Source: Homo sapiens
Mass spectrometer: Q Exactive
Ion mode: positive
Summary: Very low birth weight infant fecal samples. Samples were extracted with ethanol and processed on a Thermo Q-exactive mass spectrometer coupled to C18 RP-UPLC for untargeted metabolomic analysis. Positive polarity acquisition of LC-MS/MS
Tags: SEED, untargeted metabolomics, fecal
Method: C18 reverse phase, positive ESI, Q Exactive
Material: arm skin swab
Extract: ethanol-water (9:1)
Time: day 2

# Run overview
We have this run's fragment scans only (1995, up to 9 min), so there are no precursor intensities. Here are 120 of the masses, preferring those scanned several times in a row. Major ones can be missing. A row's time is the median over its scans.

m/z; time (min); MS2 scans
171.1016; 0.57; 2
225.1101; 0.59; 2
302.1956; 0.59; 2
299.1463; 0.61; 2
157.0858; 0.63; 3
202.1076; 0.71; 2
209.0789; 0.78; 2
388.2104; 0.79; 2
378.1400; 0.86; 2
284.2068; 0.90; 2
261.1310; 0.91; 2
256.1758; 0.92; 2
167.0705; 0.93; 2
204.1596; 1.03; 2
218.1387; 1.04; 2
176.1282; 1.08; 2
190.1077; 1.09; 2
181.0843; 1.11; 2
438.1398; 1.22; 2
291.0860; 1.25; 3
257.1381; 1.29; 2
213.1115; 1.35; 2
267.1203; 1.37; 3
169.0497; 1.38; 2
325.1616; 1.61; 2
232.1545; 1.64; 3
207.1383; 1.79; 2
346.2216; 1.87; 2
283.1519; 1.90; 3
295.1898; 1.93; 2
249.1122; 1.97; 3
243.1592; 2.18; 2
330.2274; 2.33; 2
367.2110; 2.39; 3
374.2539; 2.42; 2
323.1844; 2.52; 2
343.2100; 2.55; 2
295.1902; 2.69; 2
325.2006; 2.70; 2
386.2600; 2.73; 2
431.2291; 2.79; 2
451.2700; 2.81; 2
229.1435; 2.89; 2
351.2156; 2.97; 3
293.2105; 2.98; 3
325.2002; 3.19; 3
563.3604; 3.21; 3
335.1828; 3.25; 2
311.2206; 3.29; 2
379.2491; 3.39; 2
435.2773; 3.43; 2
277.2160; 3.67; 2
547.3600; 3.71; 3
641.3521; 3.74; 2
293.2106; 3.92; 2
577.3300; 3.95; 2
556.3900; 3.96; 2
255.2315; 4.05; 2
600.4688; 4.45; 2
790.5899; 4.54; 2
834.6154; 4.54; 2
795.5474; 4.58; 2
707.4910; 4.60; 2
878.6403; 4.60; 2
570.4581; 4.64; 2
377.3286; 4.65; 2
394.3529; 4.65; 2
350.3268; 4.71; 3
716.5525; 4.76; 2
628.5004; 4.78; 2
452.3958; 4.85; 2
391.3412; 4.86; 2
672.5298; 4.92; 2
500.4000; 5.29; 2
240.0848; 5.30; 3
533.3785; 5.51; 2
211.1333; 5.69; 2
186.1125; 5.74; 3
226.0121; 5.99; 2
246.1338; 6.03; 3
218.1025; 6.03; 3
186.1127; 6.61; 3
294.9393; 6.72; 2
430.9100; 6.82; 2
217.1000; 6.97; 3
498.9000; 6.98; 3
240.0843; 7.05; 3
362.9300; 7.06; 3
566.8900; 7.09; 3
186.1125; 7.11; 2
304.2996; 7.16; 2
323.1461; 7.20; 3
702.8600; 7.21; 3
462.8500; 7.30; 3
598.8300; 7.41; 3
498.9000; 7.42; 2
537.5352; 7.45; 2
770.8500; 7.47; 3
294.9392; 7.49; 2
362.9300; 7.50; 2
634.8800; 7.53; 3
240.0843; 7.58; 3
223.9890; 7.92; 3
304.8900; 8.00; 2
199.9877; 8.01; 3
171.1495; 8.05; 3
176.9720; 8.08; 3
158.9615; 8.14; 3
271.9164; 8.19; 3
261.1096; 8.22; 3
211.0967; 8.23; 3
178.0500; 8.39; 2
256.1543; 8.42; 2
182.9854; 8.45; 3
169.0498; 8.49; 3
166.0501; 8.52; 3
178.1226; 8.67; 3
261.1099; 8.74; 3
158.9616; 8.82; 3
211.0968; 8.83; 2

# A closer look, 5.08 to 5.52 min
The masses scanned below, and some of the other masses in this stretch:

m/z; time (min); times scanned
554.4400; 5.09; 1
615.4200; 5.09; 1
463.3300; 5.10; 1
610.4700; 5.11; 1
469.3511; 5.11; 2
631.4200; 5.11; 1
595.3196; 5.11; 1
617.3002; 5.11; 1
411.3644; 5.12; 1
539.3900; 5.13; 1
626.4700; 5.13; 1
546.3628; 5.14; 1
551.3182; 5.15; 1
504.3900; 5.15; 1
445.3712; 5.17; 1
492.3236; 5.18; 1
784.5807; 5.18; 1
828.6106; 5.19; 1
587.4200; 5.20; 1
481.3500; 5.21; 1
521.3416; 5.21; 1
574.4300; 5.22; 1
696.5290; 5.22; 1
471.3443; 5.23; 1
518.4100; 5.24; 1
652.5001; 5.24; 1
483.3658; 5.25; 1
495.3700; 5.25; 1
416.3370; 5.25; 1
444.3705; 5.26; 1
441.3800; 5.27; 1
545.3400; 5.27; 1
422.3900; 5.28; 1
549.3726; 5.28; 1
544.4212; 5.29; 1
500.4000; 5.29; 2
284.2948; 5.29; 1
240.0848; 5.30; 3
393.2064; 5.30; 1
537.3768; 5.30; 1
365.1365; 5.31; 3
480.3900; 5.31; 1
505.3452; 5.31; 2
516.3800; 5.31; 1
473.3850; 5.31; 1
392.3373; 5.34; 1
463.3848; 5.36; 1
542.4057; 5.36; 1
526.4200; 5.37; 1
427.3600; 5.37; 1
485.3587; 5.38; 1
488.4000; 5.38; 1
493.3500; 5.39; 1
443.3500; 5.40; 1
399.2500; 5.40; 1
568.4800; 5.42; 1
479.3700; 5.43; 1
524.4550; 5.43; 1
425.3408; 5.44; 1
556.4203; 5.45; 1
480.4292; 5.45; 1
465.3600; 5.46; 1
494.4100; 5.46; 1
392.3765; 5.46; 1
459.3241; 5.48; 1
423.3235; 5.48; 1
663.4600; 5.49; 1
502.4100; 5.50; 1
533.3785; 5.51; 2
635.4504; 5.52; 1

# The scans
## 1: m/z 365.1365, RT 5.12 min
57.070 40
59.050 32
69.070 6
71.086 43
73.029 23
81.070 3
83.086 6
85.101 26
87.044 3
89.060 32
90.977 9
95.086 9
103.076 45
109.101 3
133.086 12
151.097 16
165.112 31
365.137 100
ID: Low-mass fragments fit 109.101 C8H13+, 95.086 C7H11+, 89.060 C4H9O2+, 87.044 C4H7O2+, 85.101 C6H13+, 83.086 C6H11+, 81.070 C6H9+, 73.029 C3H5O2+, 71.086 C5H11+, 69.070 C5H9+, 59.050 C3H7O+, 57.070 C4H9+. Commonly read as 89.060 (polyethylene glycol unit), though other structures fit. Tentative formulas, best first: C22H21O5+, score 0.22.

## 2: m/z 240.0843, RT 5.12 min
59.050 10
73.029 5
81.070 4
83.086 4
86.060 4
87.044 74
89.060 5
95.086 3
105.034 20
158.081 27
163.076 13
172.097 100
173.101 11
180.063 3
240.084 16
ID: Low-mass fragments fit 87.044 C4H7O2+, 59.050 C3H7O+.

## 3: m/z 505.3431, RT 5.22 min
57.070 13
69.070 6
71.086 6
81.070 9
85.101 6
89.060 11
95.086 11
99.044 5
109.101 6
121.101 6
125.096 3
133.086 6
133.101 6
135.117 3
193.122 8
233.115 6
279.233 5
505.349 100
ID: Low-mass fragments fit 135.117 C10H15+, 133.101 C10H13+, 109.101 C8H13+, 95.086 C7H11+, 89.060 C4H9O2+, 85.101 C6H13+, 81.070 C6H9+, 71.086 C5H11+, 69.070 C5H9+, 57.070 C4H9+. Commonly read as 89.060 (polyethylene glycol unit), though other structures fit.

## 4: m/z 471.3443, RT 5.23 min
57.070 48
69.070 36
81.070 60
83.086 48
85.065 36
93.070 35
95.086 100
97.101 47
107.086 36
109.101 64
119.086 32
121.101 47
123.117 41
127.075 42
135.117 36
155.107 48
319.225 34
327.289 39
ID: Ion formula probably C30H47O4+.
Peak formulas, by exact mass: m/z 57.070 C4H9+; m/z 69.070 C5H9+; m/z 81.070 C6H9+; m/z 83.086 C6H11+; m/z 85.065 C5H9O+; m/z 93.070 C7H9+; m/z 95.086 C7H11+; m/z 97.101 C7H13+; m/z 107.086 C8H11+; m/z 109.101 C8H13+; m/z 119.086 C9H11+; m/z 123.117 C9H15+; m/z 127.075 C7H11O2+; m/z 135.117 C10H15+; m/z 155.107 C9H15O2+; m/z 327.289 C20H39O3+

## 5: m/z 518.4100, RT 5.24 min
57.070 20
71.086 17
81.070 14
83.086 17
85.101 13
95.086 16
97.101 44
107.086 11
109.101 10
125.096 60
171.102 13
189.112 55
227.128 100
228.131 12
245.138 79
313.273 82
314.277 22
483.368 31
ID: Ion formula probably C28H56NO7+.
Peak formulas, by exact mass: m/z 57.070 C4H9+; m/z 71.086 C5H11+; m/z 81.070 C6H9+; m/z 83.086 C6H11+; m/z 85.101 C6H13+; m/z 95.086 C7H11+; m/z 97.101 C7H13+; m/z 107.086 C8H11+; m/z 109.101 C8H13+; m/z 171.102 C9H15O3+; m/z 189.112 C9H17O4+; m/z 227.128 C12H19O4+; m/z 245.138 C12H21O5+; m/z 313.273 C19H37O3+; m/z 483.368 C28H51O6+ (loss of H2O + NH3)

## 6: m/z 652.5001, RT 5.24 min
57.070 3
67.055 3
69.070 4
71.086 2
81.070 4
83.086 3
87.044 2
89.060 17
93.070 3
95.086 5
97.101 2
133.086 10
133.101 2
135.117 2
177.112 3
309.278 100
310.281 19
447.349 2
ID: [M+NH4]+ of C34H66O10; a weak lead is CCCCCCCCC=CCCCCCCCC(=O)OCCOCCOCCOCCOCCOCCOCCOCCO or something close to it. Likely class: Fatty Acyls.
Peak formulas, by exact mass: m/z 69.070 C5H9+; m/z 95.086 C7H11+; m/z 309.278 C20H37O2+

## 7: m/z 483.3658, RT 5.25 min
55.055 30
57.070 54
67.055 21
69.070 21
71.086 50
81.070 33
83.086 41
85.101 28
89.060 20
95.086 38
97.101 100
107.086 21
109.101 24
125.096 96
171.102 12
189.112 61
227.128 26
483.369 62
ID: Low-mass fragments fit 109.101 C8H13+, 107.086 C8H11+, 97.101 C7H13+, 95.086 C7H11+, 89.060 C4H9O2+, 85.101 C6H13+, 83.086 C6H11+, 81.070 C6H9+, 71.086 C5H11+, 69.070 C5H9+, 67.055 C5H7+, 57.070 C4H9+, 55.055 C4H7+. Commonly read as 89.060 (polyethylene glycol unit), though other structures fit. Tentative formulas, best first: C28H51O6+, score 0.35.

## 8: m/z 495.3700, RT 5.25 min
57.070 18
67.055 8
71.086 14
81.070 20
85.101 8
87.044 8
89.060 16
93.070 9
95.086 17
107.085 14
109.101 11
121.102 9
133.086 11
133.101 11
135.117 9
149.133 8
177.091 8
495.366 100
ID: Low-mass fragments fit 149.133 C11H17+, 135.117 C10H15+, 133.101 C10H13+, 109.101 C8H13+, 107.085 C8H11+, 95.086 C7H11+, 93.070 C7H9+, 89.060 C4H9O2+, 87.044 C4H7O2+, 85.101 C6H13+, 81.070 C6H9+, 71.086 C5H11+, 67.055 C5H7+, 57.070 C4H9+. Commonly read as 89.060 (polyethylene glycol unit), though other structures fit. Tentative formulas, best first: C29H51O6+, score 0.46. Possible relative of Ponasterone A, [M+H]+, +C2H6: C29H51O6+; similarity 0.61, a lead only.

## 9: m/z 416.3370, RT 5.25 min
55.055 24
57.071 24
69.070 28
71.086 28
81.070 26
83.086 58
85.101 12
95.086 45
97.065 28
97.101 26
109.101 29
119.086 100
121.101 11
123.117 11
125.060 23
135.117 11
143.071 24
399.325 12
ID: Ion formula probably C23H46NO5+.
Peak formulas, by exact mass: m/z 55.055 C4H7+; m/z 57.071 C4H9+; m/z 69.070 C5H9+; m/z 71.086 C5H11+; m/z 81.070 C6H9+; m/z 83.086 C6H11+; m/z 85.101 C6H13+; m/z 95.086 C7H11+; m/z 97.065 C6H9O+; m/z 97.101 C7H13+; m/z 109.101 C8H13+; m/z 119.086 C9H11+; m/z 123.117 C9H15+; m/z 125.060 C7H9O2+; m/z 135.117 C10H15+; m/z 143.071 C7H11O3+

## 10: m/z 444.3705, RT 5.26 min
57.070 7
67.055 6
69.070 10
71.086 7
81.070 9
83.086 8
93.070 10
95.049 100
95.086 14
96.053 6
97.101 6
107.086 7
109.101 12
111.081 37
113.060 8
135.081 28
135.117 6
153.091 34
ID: Ion formula probably C25H50NO5+.
Peak formulas, by exact mass: m/z 57.070 C4H9+; m/z 67.055 C5H7+; m/z 69.070 C5H9+; m/z 71.086 C5H11+; m/z 81.070 C6H9+; m/z 83.086 C6H11+; m/z 93.070 C7H9+; m/z 95.049 C6H7O+; m/z 95.086 C7H11+; m/z 97.101 C7H13+; m/z 107.086 C8H11+; m/z 109.101 C8H13+; m/z 111.081 C7H11O+; m/z 113.060 C6H9O2+; m/z 135.081 C9H11O+; m/z 135.117 C10H15+; m/z 153.091 C9H13O2+

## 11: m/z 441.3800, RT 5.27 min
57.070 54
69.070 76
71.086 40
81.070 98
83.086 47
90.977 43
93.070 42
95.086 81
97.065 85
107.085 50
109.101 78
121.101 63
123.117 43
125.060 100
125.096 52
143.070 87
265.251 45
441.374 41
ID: Low-mass fragments fit 123.117 C9H15+, 109.101 C8H13+, 107.085 C8H11+, 95.086 C7H11+, 93.070 C7H9+, 83.086 C6H11+, 81.070 C6H9+, 71.086 C5H11+, 69.070 C5H9+, 57.070 C4H9+. Tentative formulas, best first: C24H49N4O3+, score 0.20.

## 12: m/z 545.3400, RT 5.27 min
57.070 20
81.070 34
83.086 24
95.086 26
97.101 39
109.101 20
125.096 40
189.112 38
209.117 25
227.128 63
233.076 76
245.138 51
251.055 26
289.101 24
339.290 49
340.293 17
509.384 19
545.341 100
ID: Low-mass fragments fit 109.101 C8H13+, 97.101 C7H13+, 95.086 C7H11+, 83.086 C6H11+, 81.070 C6H9+, 57.070 C4H9+.

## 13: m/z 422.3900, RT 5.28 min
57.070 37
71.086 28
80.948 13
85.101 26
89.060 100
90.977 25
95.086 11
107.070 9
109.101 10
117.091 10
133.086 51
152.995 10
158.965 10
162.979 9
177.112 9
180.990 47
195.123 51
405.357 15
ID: Low-mass fragments fit 117.091 C6H13O2+, 109.101 C8H13+, 107.070 C4H11O3+, 95.086 C7H11+, 89.060 C4H9O2+, 85.101 C6H13+, 71.086 C5H11+, 57.070 C4H9+. Commonly read as 89.060 (polyethylene glycol unit), though other structures fit.

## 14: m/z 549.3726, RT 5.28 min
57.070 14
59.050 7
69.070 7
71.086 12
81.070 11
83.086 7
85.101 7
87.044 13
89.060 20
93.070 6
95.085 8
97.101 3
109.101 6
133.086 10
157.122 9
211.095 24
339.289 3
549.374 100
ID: Ion formula probably C30H54NaO7+.
Peak formulas, by exact mass: m/z 57.070 C4H9+; m/z 59.050 C3H7O+; m/z 69.070 C5H9+; m/z 71.086 C5H11+; m/z 81.070 C6H9+; m/z 83.086 C6H11+; m/z 85.101 C6H13+; m/z 87.044 C4H7O2+; m/z 93.070 C7H9+; m/z 95.085 C7H11+; m/z 97.101 C7H13+; m/z 109.101 C8H13+; m/z 157.122 C9H17O2+; m/z 211.095 C9H16NaO4+; m/z 549.374 precursor

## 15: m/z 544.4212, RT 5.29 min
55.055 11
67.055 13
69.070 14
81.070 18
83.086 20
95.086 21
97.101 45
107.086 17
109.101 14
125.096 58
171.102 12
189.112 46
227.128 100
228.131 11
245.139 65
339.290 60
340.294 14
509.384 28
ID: Ion formula probably C30H58NO7+.
Peak formulas, by exact mass: m/z 55.055 C4H7+; m/z 67.055 C5H7+; m/z 69.070 C5H9+; m/z 81.070 C6H9+; m/z 83.086 C6H11+; m/z 95.086 C7H11+; m/z 97.101 C7H13+; m/z 107.086 C8H11+; m/z 109.101 C8H13+; m/z 171.102 C9H15O3+; m/z 189.112 C9H17O4+; m/z 227.128 C12H19O4+; m/z 245.139 C12H21O5+; m/z 339.290 C21H39O3+; m/z 509.384 C30H53O6+ (loss of H2O + NH3)

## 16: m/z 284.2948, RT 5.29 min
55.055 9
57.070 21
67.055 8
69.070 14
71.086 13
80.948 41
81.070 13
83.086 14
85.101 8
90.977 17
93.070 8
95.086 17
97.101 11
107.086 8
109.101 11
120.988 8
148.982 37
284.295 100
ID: Ion formula probably C18H38NO+.
Peak formulas, by exact mass: m/z 55.055 C4H7+; m/z 57.070 C4H9+; m/z 67.055 C5H7+; m/z 69.070 C5H9+; m/z 71.086 C5H11+; m/z 81.070 C6H9+; m/z 83.086 C6H11+; m/z 85.101 C6H13+; m/z 93.070 C7H9+; m/z 95.086 C7H11+; m/z 97.101 C7H13+; m/z 107.086 C8H11+; m/z 109.101 C8H13+; m/z 284.295 precursor

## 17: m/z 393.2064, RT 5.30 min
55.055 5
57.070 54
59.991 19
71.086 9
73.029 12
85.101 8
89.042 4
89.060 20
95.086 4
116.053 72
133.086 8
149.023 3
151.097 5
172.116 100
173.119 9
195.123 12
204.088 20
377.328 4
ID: Likely formula C18H36N2OS3 ([M+H]+, ion C18H37N2OS3+). This scan alone may not settle the call.
Peak formulas, by exact mass: m/z 55.055 C4H7+; m/z 57.070 C4H9+; m/z 59.991 CH2NS+; m/z 71.086 C5H11+; m/z 85.101 C6H13+; m/z 89.042 C4H9S+; m/z 95.086 C7H11+; m/z 116.053 C5H10NS+; m/z 172.116 C9H18NS+; m/z 204.088 C9H18NS2+
Chance of each structure for C18H36N2OS3 [M+H]+: CCCCN(CCCC)C(=O)SSC(=S)N(CCCC)CCCC (in silico), p=0.13; not listed, p=0.87

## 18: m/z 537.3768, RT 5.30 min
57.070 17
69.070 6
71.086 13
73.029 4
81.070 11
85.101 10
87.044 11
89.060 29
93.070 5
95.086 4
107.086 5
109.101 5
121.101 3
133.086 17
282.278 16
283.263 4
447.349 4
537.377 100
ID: Ion formula probably C29H54NaO7+.
Peak formulas, by exact mass: m/z 57.070 C4H9+; m/z 69.070 C5H9+; m/z 71.086 C5H11+; m/z 73.029 C3H5O2+; m/z 81.070 C6H9+; m/z 85.101 C6H13+; m/z 87.044 C4H7O2+; m/z 93.070 C7H9+; m/z 95.086 C7H11+; m/z 107.086 C8H11+; m/z 109.101 C8H13+; m/z 283.263 C18H35O2+; m/z 447.349 C28H47O4+; m/z 537.377 precursor

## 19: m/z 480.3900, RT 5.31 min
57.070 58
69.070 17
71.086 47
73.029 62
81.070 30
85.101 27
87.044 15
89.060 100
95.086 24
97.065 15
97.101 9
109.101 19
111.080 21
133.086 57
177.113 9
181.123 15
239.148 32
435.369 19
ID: Likely formula C25H50O7 ([M+NH4]+, ion C25H54NO7+). Likely class: Carboxylic acids and derivatives.
Peak formulas, by exact mass: m/z 57.070 C4H9+; m/z 69.070 C5H9+; m/z 71.086 C5H11+; m/z 73.029 C3H5O2+; m/z 81.070 C6H9+; m/z 85.101 C6H13+; m/z 87.044 C4H7O2+; m/z 95.086 C7H11+; m/z 97.065 C6H9O+; m/z 97.101 C7H13+; m/z 109.101 C8H13+; m/z 111.080 C7H11O+; m/z 181.123 C11H17O2+; m/z 239.148 C10H23O6+; m/z 435.369 C24H51O6+ (loss of CH3NO)
Chance of each structure for C25H50O7 [M+NH4]+: CCCCCCCCCCCCCCOCCOCCOCCOCCOCCOC=O (in silico), p=0.11; CCCCCCCCCCCCCOCCOCCOCCOCCOCCOC(C)=O, p=0.05; not listed, p=0.84

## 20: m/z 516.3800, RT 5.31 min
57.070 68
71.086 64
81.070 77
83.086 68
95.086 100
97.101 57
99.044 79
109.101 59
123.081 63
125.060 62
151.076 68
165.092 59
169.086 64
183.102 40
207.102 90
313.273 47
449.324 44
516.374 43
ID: Low-mass fragments fit 109.101 C8H13+, 97.101 C7H13+, 95.086 C7H11+, 83.086 C6H11+, 81.070 C6H9+, 71.086 C5H11+, 57.070 C4H9+. Tentative formulas, best first: C30H50N3O4+, score 0.16.

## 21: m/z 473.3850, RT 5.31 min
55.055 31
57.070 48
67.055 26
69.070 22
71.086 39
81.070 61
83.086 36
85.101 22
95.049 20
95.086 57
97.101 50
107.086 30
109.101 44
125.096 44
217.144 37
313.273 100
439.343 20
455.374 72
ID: Ion formula probably C27H53O6+.
Peak formulas, by exact mass: m/z 55.055 C4H7+; m/z 57.070 C4H9+; m/z 67.055 C5H7+; m/z 69.070 C5H9+; m/z 71.086 C5H11+; m/z 81.070 C6H9+; m/z 83.086 C6H11+; m/z 85.101 C6H13+; m/z 95.049 C6H7O+; m/z 95.086 C7H11+; m/z 97.101 C7H13+; m/z 107.086 C8H11+; m/z 109.101 C8H13+; m/z 217.144 C11H21O4+; m/z 313.273 C19H37O3+; m/z 439.343 C26H47O5+; m/z 455.374 C27H51O5+ (loss of H2O)

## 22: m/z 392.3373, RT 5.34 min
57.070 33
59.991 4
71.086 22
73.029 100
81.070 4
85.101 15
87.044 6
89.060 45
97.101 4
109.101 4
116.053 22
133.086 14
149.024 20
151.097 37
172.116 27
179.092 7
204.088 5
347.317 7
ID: Likely formula C21H42O5 ([M+NH4]+, ion C21H46NO5+).
Peak formulas, by exact mass: m/z 57.070 C4H9+; m/z 71.086 C5H11+; m/z 73.029 C3H5O2+; m/z 85.101 C6H13+; m/z 87.044 C4H7O2+; m/z 151.097 C6H15O4+; m/z 179.092 C7H15O5+; m/z 347.317 C20H43O4+ (loss of CH3NO)
Chance of each structure for C21H42O5 [M+NH4]+: CCCCCCCCCCCCCCOCCOCCOCCOC=O (in silico), p=0.17; not listed, p=0.83

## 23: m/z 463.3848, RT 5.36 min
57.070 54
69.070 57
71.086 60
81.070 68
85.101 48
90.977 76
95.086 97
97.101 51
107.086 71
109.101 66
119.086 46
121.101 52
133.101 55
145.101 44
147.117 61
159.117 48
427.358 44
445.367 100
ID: Low-mass fragments fit 159.117 C12H15+, 147.117 C11H15+, 145.101 C11H13+, 133.101 C10H13+, 119.086 C9H11+, 109.101 C8H13+, 107.086 C8H11+, 97.101 C7H13+, 95.086 C7H11+, 85.101 C6H13+, 81.070 C6H9+, 71.086 C5H11+, 69.070 C5H9+, 57.070 C4H9+.

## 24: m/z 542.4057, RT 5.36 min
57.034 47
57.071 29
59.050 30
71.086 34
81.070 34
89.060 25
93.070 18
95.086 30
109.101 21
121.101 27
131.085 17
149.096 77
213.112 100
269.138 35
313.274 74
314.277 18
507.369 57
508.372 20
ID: Ion formula probably C30H56NO7+. This scan alone may not settle the call.
Peak formulas, by exact mass: m/z 57.034 C3H5O+; m/z 57.071 C4H9+; m/z 59.050 C3H7O+; m/z 71.086 C5H11+; m/z 81.070 C6H9+; m/z 93.070 C7H9+; m/z 95.086 C7H11+; m/z 109.101 C8H13+; m/z 131.085 C10H11+; m/z 149.096 C10H13O+; m/z 213.112 C11H17O4+; m/z 269.138 C14H21O5+; m/z 313.274 C19H37O3+; m/z 507.369 C30H51O6+ (loss of H2O + NH3)
Chance of each structure for C30H52O7 [M+NH4]+: CCCCCCCCCCCCCOCCOCCOCCOCCOCCOC(=O)c1ccccc1, p=0.35; not listed, p=0.65

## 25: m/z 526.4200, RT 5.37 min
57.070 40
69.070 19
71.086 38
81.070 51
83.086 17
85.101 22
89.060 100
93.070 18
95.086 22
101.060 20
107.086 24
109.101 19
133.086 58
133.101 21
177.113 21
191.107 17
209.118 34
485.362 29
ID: Low-mass fragments fit 133.101 C10H13+, 109.101 C8H13+, 107.086 C8H11+, 95.086 C7H11+, 93.070 C7H9+, 89.060 C4H9O2+, 85.101 C6H13+, 83.086 C6H11+, 81.070 C6H9+, 71.086 C5H11+, 69.070 C5H9+, 57.070 C4H9+. Commonly read as 89.060 (polyethylene glycol unit), though other structures fit.

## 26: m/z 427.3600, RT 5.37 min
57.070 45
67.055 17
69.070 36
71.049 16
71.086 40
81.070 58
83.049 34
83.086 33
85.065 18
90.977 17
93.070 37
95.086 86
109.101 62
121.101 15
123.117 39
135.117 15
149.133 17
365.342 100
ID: Ion formula probably C29H47O2+. This scan alone may not settle the call.
Peak formulas, by exact mass: m/z 57.070 C4H9+; m/z 67.055 C5H7+; m/z 69.070 C5H9+; m/z 71.049 C4H7O+; m/z 71.086 C5H11+; m/z 81.070 C6H9+; m/z 83.049 C5H7O+; m/z 83.086 C6H11+; m/z 85.065 C5H9O+; m/z 93.070 C7H9+; m/z 95.086 C7H11+; m/z 109.101 C8H13+; m/z 123.117 C9H15+; m/z 135.117 C10H15+; m/z 149.133 C11H17+
Chance of each structure for C29H46O2 [M+H]+: Stigmast-4-ene-3,6-dione, CCC(CCC(C)C1CCC2C3CC(=O)C4=CC(=O)CCC4(C)C3CCC12C)C(C)C, p=0.21; not listed, p=0.79

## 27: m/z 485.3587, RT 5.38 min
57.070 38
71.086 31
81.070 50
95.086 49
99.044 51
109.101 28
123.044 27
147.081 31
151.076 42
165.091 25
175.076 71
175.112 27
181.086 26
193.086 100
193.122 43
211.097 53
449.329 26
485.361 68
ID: Low-mass fragments fit 109.101 C8H13+, 95.086 C7H11+, 81.070 C6H9+, 71.086 C5H11+, 57.070 C4H9+. Tentative formulas, best first: C26H49N2O6+, score 0.35.

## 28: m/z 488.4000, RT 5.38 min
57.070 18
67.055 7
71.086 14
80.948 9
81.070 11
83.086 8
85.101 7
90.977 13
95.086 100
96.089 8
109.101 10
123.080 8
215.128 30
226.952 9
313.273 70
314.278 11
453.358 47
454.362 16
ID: Low-mass fragments fit 109.101 C8H13+, 95.086 C7H11+, 85.101 C6H13+, 83.086 C6H11+, 81.070 C6H9+, 71.086 C5H11+, 67.055 C5H7+, 57.070 C4H9+.

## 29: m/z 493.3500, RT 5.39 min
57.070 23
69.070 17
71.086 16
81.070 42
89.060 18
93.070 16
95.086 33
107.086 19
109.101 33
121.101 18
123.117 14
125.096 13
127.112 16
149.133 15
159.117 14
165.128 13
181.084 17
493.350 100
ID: Ion formula probably C27H50NaO6+.
Peak formulas, by exact mass: m/z 57.070 C4H9+; m/z 69.070 C5H9+; m/z 71.086 C5H11+; m/z 81.070 C6H9+; m/z 93.070 C7H9+; m/z 95.086 C7H11+; m/z 107.086 C8H11+; m/z 109.101 C8H13+; m/z 123.117 C9H15+; m/z 127.112 C8H15O+; m/z 149.133 C11H17+; m/z 159.117 C12H15+; m/z 165.128 C11H17O+; m/z 181.084 C8H14NaO3+; m/z 493.350 precursor

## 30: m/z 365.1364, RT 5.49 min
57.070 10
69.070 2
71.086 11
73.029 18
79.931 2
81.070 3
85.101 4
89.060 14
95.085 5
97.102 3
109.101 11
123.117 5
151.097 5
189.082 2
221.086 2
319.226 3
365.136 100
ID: Tentatively Di(propylene glycol) dibenzoate, CC(COCC(C)OC(=O)c1ccccc1)OC(=O)c1ccccc1 (C20H22O5, [M+Na]+). Likely class: Benzene and substituted derivatives. This ion alone may not settle the call.
Peak formulas, by exact mass: m/z 57.070 C4H9+; m/z 69.070 C5H9+; m/z 71.086 C5H11+; m/z 73.029 C3H5O2+; m/z 81.070 C6H9+; m/z 85.101 C6H13+; m/z 95.085 C7H11+; m/z 97.102 C7H13+; m/z 109.101 C8H13+; m/z 123.117 C9H15+; m/z 151.097 C6H15O4+; m/z 365.136 precursor

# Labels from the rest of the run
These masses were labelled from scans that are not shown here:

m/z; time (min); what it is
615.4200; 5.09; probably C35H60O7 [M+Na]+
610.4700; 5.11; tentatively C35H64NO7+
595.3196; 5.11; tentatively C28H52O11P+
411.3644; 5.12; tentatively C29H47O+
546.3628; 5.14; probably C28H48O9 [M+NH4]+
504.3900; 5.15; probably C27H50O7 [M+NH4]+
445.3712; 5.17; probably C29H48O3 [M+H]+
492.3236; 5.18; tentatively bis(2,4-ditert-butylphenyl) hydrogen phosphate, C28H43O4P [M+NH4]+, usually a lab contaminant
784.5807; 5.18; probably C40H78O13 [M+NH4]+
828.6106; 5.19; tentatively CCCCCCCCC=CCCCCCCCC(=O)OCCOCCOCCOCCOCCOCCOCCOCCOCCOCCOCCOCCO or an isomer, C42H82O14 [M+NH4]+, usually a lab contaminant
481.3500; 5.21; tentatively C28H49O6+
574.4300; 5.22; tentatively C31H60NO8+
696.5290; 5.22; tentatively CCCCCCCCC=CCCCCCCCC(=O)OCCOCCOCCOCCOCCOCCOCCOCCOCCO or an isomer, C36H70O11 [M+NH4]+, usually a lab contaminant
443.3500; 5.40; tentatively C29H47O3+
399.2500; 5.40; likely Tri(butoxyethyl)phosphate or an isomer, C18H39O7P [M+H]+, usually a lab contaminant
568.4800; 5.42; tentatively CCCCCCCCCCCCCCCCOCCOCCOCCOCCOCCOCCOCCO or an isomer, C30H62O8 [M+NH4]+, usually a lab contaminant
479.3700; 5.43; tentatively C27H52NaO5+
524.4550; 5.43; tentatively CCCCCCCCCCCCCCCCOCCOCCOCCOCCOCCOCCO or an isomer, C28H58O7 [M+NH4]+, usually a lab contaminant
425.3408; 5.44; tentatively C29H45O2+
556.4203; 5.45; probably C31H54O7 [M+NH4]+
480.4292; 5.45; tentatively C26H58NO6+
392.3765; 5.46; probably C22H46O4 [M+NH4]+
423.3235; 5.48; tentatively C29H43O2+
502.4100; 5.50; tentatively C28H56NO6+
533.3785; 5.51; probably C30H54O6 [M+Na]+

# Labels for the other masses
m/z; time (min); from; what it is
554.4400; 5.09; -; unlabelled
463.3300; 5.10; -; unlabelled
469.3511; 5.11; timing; probably [M+H-H2O]+ of the molecule that gives 504.3900 (C27H50O7)
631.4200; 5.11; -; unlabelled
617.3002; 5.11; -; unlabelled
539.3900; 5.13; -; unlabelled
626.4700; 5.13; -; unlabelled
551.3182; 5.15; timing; probably [M+Na]+ of the molecule that gives 546.3628 (C28H48O9)
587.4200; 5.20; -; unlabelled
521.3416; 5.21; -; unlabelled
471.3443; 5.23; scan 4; tentatively C30H47O4+
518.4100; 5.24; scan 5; tentatively C28H56NO7+
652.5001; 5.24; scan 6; tentatively CCCCCCCCC=CCCCCCCCC(=O)OCCOCCOCCOCCOCCOCCOCCOCCO or an isomer, C34H66O10 [M+NH4]+, usually a lab contaminant
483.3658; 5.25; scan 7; unlabelled
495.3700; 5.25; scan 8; unlabelled
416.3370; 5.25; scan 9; tentatively C23H46NO5+
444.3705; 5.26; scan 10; tentatively C25H50NO5+
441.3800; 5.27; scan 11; unlabelled
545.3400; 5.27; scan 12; unlabelled
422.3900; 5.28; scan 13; unlabelled
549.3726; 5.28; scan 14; tentatively C30H54NaO7+
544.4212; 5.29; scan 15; tentatively C30H58NO7+
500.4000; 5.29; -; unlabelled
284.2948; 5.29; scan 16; tentatively C18H38NO+
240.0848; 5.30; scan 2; unlabelled
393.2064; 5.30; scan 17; probably C18H36N2OS3 [M+H]+
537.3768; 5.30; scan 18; tentatively C29H54NaO7+
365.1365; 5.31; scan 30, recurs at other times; tentatively Di(propylene glycol) dibenzoate, C20H22O5 [M+Na]+, usually a lab contaminant (perhaps background, or a peak's tail)
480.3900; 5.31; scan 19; probably C25H50O7 [M+NH4]+
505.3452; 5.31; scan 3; unlabelled
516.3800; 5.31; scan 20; unlabelled
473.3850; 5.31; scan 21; tentatively C27H53O6+
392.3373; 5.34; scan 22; probably C21H42O5 [M+NH4]+
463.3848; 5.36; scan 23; unlabelled
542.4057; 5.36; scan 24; tentatively C30H56NO7+
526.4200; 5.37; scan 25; unlabelled
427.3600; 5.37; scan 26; tentatively C29H47O2+
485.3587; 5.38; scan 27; unlabelled
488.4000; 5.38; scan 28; unlabelled
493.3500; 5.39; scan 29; tentatively C27H50NaO6+
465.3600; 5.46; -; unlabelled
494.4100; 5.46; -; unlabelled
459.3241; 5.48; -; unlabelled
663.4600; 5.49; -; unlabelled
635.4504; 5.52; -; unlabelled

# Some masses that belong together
- At 5.14 min, 2 masses probably come from one molecule, C28H48O9: 546.3628 [M+NH4]+ and 551.3182 [M+Na]+.
- At 5.15 min, 2 masses probably come from one molecule, C27H50O7: 504.3900 [M+NH4]+ and 469.3511 [M+H-H2O]+.